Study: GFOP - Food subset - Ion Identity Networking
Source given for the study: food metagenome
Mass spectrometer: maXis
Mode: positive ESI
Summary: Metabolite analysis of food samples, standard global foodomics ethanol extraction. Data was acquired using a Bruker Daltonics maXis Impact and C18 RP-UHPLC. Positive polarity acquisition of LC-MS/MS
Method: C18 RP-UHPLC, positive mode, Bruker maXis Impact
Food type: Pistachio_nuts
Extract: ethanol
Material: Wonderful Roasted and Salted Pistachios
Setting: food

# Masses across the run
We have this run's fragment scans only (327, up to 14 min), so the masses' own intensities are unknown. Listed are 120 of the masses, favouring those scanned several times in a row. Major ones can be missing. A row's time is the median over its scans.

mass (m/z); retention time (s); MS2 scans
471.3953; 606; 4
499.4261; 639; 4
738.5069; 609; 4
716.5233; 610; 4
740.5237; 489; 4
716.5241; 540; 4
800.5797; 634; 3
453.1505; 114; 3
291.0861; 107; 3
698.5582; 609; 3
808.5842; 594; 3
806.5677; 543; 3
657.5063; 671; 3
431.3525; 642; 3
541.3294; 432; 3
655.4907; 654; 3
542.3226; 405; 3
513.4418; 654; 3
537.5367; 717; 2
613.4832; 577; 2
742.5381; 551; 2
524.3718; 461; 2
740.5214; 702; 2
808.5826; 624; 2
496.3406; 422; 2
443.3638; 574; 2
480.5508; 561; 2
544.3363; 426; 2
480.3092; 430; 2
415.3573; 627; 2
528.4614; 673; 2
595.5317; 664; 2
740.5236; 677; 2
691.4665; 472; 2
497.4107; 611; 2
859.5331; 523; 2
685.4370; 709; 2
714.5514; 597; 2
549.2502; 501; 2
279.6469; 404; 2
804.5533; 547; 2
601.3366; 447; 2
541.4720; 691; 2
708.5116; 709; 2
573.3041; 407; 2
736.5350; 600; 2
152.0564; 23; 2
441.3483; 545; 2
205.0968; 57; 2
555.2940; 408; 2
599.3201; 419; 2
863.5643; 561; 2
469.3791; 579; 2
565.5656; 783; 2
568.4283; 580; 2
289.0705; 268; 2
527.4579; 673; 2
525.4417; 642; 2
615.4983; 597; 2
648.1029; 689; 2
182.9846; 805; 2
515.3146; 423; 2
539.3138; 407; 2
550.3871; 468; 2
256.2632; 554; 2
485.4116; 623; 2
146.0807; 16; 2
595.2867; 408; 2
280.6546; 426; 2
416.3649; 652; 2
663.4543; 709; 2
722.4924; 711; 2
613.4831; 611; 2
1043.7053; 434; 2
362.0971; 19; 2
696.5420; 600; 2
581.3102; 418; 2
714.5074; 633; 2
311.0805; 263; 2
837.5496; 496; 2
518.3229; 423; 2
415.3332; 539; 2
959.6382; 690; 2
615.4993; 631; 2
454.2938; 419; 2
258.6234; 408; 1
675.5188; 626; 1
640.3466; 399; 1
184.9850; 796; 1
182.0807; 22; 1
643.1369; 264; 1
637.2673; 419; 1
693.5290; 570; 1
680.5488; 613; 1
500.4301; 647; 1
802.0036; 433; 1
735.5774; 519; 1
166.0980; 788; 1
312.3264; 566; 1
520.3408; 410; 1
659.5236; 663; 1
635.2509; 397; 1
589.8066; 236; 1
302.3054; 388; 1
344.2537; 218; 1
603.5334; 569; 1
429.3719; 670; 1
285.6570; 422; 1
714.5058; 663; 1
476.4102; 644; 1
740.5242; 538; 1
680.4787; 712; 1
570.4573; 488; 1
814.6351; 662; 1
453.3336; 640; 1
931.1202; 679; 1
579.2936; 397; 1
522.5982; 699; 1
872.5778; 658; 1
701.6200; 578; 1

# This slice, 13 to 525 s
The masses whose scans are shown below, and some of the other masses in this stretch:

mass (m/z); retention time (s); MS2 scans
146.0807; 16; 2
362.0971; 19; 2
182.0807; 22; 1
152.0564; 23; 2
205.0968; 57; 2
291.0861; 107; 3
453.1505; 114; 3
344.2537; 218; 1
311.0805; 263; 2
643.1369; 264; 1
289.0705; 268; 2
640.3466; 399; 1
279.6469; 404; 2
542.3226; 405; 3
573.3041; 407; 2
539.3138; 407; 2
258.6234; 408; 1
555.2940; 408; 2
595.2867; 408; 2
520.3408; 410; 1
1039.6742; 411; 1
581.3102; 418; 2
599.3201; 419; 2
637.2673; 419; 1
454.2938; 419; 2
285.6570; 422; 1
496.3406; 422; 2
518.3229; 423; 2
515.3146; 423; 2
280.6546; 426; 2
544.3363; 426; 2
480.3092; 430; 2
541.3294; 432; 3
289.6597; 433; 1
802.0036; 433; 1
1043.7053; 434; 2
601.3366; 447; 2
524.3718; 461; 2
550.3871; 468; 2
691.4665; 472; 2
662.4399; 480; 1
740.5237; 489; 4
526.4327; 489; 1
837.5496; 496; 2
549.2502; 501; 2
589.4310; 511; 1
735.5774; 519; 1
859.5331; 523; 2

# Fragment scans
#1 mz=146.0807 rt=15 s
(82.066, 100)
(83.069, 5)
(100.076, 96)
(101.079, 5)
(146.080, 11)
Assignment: Tentatively CN1CC(O)CC1C(=O)O (C6H11NO3, [M+H]+).
Ranked candidates for C6H11NO3 [M+H]+:
  0.62 CN1CC(O)CC1C(=O)O
  0.07 O=C(O)C1CCC(O)CN1
  0.04 (4-hydroxy-1-methylpyrrolidin-2-yl) formate, CN1CC(O)CC1OC=O
  0.27 none of these
Peak formulas, by exact mass:
  82.066 C5H8N+ loss of CH2O2 + H2O
  100.076 C5H10NO+ loss of CH2O2
  146.080 precursor

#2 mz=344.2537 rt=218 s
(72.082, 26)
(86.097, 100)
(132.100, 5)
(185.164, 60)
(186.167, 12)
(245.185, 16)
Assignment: C17H34N3O4+; most likely C17H33N3O4 as [M+H]+. No structure assigned.
Ranked candidates for C17H33N3O4 [M+H]+:
  0.06 Val-Ile-Ile, CCC(C)C(NC(=O)C(NC(=O)C(N)C(C)C)C(C)CC)C(=O)O
  0.04 Val-Ile-Leu, CCC(C)C(NC(=O)C(N)C(C)C)C(=O)NC(CC(C)C)C(=O)O
  0.03 Val-Leu-Ile, CCC(C)C(NC(=O)C(CC(C)C)NC(=O)C(N)C(C)C)C(=O)O
  0.87 none of these
Peak formulas, by exact mass:
  86.097 C5H12N+
  185.164 C10H21N2O+
  245.185 C12H25N2O3+ loss of C5H9NO

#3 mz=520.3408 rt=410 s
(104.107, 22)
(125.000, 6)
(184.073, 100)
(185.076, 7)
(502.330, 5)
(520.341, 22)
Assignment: Level 3: LPC 18:2 | C26H50NO7P | [M+H]+. The chain is known only by its carbons and double bonds.
Peak formulas, by exact mass:
  104.107 C5H14NO+
  125.000 C2H6O4P+
  184.073 C5H15NO4P+
  502.330 C26H49NO6P+ loss of H2O
  520.341 precursor

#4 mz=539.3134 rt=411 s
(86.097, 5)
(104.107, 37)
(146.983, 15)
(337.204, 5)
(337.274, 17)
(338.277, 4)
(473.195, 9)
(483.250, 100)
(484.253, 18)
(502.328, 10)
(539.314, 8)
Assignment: Mass differences fit C4H8 to 483.250. Small ions: 104.107 C5H14NO+. Commonly read as 104.107 (choline), though other structures fit.

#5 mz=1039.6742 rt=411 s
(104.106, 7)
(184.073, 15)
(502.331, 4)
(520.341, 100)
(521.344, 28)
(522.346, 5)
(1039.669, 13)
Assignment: Elutes with scan 3, and together they fit one molecule, C26H50NO7P, as [M+H]+ there and [2M+H]+ here. So this ion is probably C52H101N2O14P2+.

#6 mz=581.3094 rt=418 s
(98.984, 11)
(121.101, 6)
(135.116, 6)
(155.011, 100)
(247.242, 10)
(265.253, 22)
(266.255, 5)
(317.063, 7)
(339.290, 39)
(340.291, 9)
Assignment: Tentatively the lipid LPI 18:1 (C27H51O12P, [M+H-H2O]+).
Peak formulas, by exact mass:
  98.984 H4O4P+
  121.101 C9H13+
  135.116 C10H15+
  155.011 C3H8O5P+
  247.242 C18H31+
  265.253 C18H33O+
  317.063 C9H18O10P+
  339.290 C21H39O3+

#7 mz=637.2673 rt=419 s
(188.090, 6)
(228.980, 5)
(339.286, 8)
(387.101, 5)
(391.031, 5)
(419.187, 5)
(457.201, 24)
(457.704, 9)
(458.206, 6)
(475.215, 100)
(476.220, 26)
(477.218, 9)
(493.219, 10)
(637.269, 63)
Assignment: Mass differences fit C6H10O5 to 475.215, C6H12O6 to 457.201.

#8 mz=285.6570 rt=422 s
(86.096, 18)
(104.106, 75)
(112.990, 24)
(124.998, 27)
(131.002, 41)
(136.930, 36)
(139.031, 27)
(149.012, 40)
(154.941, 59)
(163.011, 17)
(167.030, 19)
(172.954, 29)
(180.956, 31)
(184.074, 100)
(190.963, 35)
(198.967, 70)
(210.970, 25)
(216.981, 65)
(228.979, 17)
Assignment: Unknown.

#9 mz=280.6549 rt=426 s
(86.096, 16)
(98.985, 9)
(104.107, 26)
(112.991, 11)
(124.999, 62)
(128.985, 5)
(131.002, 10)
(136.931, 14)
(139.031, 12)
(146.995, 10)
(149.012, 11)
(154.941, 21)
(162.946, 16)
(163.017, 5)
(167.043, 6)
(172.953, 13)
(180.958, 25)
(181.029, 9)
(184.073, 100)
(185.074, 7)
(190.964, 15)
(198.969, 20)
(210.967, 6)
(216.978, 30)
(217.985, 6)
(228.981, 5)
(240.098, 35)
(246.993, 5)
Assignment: Likely inorganic or metal-containing ion. A better scan would help confirm this.

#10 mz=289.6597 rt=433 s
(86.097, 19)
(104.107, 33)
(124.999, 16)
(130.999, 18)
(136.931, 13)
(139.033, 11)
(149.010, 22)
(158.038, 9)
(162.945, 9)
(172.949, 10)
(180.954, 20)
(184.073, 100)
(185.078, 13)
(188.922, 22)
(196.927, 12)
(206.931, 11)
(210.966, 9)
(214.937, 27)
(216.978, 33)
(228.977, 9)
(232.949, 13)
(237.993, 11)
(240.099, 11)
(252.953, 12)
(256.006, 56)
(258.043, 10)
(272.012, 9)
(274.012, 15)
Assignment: Small ions: 86.097 C5H12N+.

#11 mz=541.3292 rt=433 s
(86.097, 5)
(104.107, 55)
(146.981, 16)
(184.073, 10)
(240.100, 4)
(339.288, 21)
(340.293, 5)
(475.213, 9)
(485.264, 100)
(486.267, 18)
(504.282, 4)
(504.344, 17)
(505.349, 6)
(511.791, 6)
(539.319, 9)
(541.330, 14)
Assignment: Mass differences fit C4H8 to 485.264. Small ions: 104.107 C5H14NO+, 86.097 C5H12N+. Commonly read as 104.107 (choline), though other structures fit.

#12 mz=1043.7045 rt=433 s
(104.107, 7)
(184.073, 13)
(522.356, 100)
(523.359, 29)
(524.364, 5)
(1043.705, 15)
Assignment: The ion is C52H105N2O14P2+. Some main peaks are unassigned, so the spectrum may be mixed.

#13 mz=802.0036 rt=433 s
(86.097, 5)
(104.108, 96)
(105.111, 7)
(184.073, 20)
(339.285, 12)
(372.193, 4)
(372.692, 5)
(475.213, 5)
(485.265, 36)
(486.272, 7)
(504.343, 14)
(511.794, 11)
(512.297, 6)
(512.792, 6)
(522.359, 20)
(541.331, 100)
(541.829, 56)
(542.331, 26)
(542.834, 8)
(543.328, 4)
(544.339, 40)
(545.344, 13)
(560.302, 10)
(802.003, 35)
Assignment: Small ions: 104.108 C5H14NO+, 86.097 C5H12N+. Commonly read as 104.108 (choline), though other structures fit.

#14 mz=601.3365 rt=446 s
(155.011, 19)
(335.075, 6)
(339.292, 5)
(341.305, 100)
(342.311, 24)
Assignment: Probably LPI 18:0, C27H53O12P, as [M+H]+.
Peak formulas, by exact mass:
  155.011 C3H8O5P+
  335.075 C9H20O11P+
  341.305 C21H41O3+

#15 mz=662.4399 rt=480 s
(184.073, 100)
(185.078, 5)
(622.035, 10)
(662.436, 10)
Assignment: Probably PS O-28:2, C34H64NO9P, as [M+H]+.
Peak formulas, by exact mass:
  184.073 C5H15NO4P+
  662.436 precursor

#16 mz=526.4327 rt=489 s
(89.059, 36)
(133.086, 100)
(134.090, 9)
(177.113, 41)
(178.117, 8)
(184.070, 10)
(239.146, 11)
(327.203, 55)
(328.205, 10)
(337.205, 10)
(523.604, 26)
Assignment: The ion is C27H60NO8+. A better scan would help confirm this.

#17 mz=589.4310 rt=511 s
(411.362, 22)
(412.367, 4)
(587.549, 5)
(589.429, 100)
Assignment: Best ion formula, uncertain: C30H62NaO9+. Another ion of the same compound would help confirm this.

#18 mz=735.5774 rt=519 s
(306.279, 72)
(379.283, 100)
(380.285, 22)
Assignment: Best ion formula, uncertain: C42H80NaO8+.

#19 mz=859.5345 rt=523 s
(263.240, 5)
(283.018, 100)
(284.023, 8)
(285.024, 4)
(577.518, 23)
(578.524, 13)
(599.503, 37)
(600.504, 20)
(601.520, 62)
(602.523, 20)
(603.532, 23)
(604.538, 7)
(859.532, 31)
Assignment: Best ion formula, uncertain: C45H80O13P+. Class: Glycerophospholipids. A better scan would help confirm this.
Peak formulas, by exact mass:
  577.518 C37H69O4+
  599.503 C39H67O4+
  601.520 C39H69O4+
  603.532 C39H71O4+
  859.532 precursor

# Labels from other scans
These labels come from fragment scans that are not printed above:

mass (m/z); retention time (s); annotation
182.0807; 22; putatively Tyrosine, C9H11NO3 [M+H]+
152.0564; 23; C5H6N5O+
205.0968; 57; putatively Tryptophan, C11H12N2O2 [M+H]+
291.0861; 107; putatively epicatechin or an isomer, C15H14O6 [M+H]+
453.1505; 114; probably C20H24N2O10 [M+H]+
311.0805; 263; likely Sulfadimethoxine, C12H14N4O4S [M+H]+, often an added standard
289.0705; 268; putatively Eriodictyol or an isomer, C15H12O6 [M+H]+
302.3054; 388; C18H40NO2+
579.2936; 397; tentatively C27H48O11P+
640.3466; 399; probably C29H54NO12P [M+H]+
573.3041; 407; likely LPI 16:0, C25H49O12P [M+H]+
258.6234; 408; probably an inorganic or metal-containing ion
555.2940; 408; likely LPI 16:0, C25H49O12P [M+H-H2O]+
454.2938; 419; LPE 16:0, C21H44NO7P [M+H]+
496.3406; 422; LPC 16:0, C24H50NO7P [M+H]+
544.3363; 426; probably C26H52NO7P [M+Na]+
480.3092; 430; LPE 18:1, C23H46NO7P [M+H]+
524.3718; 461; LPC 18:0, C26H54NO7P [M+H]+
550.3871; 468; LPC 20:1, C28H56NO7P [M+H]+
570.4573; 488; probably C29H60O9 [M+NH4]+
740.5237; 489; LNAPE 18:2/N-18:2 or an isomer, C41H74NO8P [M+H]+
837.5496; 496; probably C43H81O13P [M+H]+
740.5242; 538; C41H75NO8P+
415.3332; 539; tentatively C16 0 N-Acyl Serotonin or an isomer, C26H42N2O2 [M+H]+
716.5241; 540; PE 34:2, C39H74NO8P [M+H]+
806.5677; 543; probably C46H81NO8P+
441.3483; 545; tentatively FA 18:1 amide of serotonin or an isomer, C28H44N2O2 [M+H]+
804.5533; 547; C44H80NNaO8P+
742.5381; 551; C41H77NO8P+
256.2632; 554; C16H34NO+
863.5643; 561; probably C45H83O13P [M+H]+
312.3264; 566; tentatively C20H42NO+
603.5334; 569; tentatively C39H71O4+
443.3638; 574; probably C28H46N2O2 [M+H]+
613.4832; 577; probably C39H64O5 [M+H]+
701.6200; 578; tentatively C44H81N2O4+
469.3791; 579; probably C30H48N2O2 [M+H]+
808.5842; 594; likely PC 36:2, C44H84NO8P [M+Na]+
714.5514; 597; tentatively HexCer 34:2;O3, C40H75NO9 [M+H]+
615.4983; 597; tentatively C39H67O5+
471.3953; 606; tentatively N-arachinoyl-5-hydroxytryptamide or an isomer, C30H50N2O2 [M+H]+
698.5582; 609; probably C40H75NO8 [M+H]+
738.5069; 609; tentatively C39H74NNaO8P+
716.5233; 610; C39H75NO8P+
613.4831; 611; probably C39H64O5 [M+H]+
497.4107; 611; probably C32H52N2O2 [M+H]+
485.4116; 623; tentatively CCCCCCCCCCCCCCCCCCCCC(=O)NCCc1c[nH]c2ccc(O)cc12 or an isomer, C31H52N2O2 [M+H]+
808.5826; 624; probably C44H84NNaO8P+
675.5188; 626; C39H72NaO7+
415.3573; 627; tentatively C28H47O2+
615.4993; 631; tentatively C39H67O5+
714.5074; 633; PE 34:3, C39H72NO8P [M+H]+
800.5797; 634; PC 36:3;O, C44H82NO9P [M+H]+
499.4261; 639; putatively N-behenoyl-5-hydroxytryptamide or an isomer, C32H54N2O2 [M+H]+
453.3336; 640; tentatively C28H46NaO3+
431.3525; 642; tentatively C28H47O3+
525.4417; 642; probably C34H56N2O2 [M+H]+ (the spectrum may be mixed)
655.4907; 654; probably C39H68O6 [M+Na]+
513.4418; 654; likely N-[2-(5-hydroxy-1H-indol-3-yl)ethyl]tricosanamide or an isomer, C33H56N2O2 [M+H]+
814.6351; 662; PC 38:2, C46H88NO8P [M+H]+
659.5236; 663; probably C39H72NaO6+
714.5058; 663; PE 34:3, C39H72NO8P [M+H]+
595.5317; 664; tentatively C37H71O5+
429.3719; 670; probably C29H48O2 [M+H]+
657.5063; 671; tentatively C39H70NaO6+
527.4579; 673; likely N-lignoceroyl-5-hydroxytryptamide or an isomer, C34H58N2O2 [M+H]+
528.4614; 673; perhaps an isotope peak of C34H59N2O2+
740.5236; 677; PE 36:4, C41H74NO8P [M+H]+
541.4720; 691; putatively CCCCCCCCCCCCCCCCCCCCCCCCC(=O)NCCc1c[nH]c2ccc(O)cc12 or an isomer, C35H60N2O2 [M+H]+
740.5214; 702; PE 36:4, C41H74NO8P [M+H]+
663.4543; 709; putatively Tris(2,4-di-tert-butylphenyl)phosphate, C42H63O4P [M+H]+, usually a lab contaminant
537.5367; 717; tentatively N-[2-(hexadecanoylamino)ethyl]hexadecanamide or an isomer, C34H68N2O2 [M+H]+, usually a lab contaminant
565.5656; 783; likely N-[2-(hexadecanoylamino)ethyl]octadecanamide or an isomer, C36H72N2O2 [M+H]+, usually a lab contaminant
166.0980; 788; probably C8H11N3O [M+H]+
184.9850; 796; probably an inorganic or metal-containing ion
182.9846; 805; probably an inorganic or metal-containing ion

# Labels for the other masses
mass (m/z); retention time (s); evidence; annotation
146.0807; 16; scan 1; tentatively CN1CC(O)CC1C(=O)O, C6H11NO3 [M+H]+
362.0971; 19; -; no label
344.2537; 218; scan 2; probably C17H33N3O4 [M+H]+
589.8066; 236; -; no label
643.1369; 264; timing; probably [2M+Na]+ of the molecule that gives 311.0805 (likely Sulfadimethoxine), often an added standard
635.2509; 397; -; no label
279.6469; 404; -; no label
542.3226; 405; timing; probably [M+Na]+ of the molecule that gives 520.3408 (LPC 18:2)
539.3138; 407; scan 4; no label
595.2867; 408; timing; probably [M+Na]+ of the molecule that gives 573.3041 (likely LPI 16:0)
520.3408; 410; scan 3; LPC 18:2, C26H50NO7P [M+H]+
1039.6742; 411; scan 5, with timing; probably [2M+H]+ of the molecule that gives 520.3408 (LPC 18:2)
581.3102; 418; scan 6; tentatively LPI 18:1, C27H51O12P [M+H-H2O]+
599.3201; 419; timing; probably [M+H]+ of the molecule that gives 581.3102 (tentatively LPI 18:1)
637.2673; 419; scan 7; no label
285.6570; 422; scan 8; no label
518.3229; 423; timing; probably [M+Na]+ of the molecule that gives 496.3406 (LPC 16:0)
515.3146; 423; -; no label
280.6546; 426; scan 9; probably an inorganic or metal-containing ion
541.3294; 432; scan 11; no label
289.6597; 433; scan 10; no label
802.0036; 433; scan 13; no label
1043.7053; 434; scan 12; probably C52H105N2O14P2+ (the spectrum may be mixed)
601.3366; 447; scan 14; likely LPI 18:0, C27H53O12P [M+H]+
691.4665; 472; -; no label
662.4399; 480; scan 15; likely PS O-28:2, C34H64NO9P [M+H]+
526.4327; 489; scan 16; probably C27H60NO8+
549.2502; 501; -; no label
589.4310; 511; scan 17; tentatively C30H62NaO9+
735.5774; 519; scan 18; tentatively C42H80NaO8+
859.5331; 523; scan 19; tentatively C45H80O13P+
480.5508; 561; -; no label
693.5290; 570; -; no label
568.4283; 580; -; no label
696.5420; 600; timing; probably [M+H-H2O]+ of the molecule that gives 714.5514 (tentatively HexCer 34:2;O3)
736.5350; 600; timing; probably [M+Na]+ of the molecule that gives 714.5514 (tentatively HexCer 34:2;O3)
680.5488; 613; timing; probably [M+H-H2O]+ of the molecule that gives 698.5582 (C40H75NO8)
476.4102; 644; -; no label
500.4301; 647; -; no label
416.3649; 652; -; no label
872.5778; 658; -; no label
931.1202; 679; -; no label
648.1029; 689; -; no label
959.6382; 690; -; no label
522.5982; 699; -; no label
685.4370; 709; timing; probably [M+Na]+ of the molecule that gives 663.4543 (putatively Tris(2,4-di-tert-butylphenyl)phosphate), usually a lab contaminant
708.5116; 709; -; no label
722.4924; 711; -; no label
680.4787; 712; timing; probably [M+NH4]+ of the molecule that gives 663.4543 (putatively Tris(2,4-di-tert-butylphenyl)phosphate), usually a lab contaminant

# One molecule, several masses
- At 263 s, 2 masses probably come from one molecule, likely Sulfadimethoxine (C12H14N4O4S), often an added standard: 311.0805 [M+H]+ and 643.1369 [2M+Na]+.
- At 407 s, 2 masses probably come from one molecule, likely LPI 16:0 (C25H49O12P): 573.3041 [M+H]+ and 595.2867 [M+Na]+.
- At 410 s, 3 masses probably come from one molecule, LPC 18:2 (C26H50NO7P): 520.3408 [M+H]+, 542.3226 [M+Na]+ and 1039.6742 [2M+H]+.
- At 418 s, 2 masses probably come from one molecule, tentatively LPI 18:1 (C27H51O12P): 581.3102 [M+H-H2O]+ and 599.3201 [M+H]+.
- At 422 s, 2 masses probably come from one molecule, LPC 16:0 (C24H50NO7P): 496.3406 [M+H]+ and 518.3229 [M+Na]+.
- At 597 s, 3 masses probably come from one molecule, tentatively HexCer 34:2;O3 (C40H75NO9): 714.5514 [M+H]+, 736.5350 [M+Na]+ and 696.5420 [M+H-H2O]+.
- At 609 s, 2 masses probably come from one molecule, C40H75NO8: 698.5582 [M+H]+ and 680.5488 [M+H-H2O]+.
- At 709 s, 3 masses probably come from one molecule, putatively Tris(2,4-di-tert-butylphenyl)phosphate (C42H63O4P), usually a lab contaminant: 663.4543 [M+H]+, 685.4370 [M+Na]+ and 680.4787 [M+NH4]+.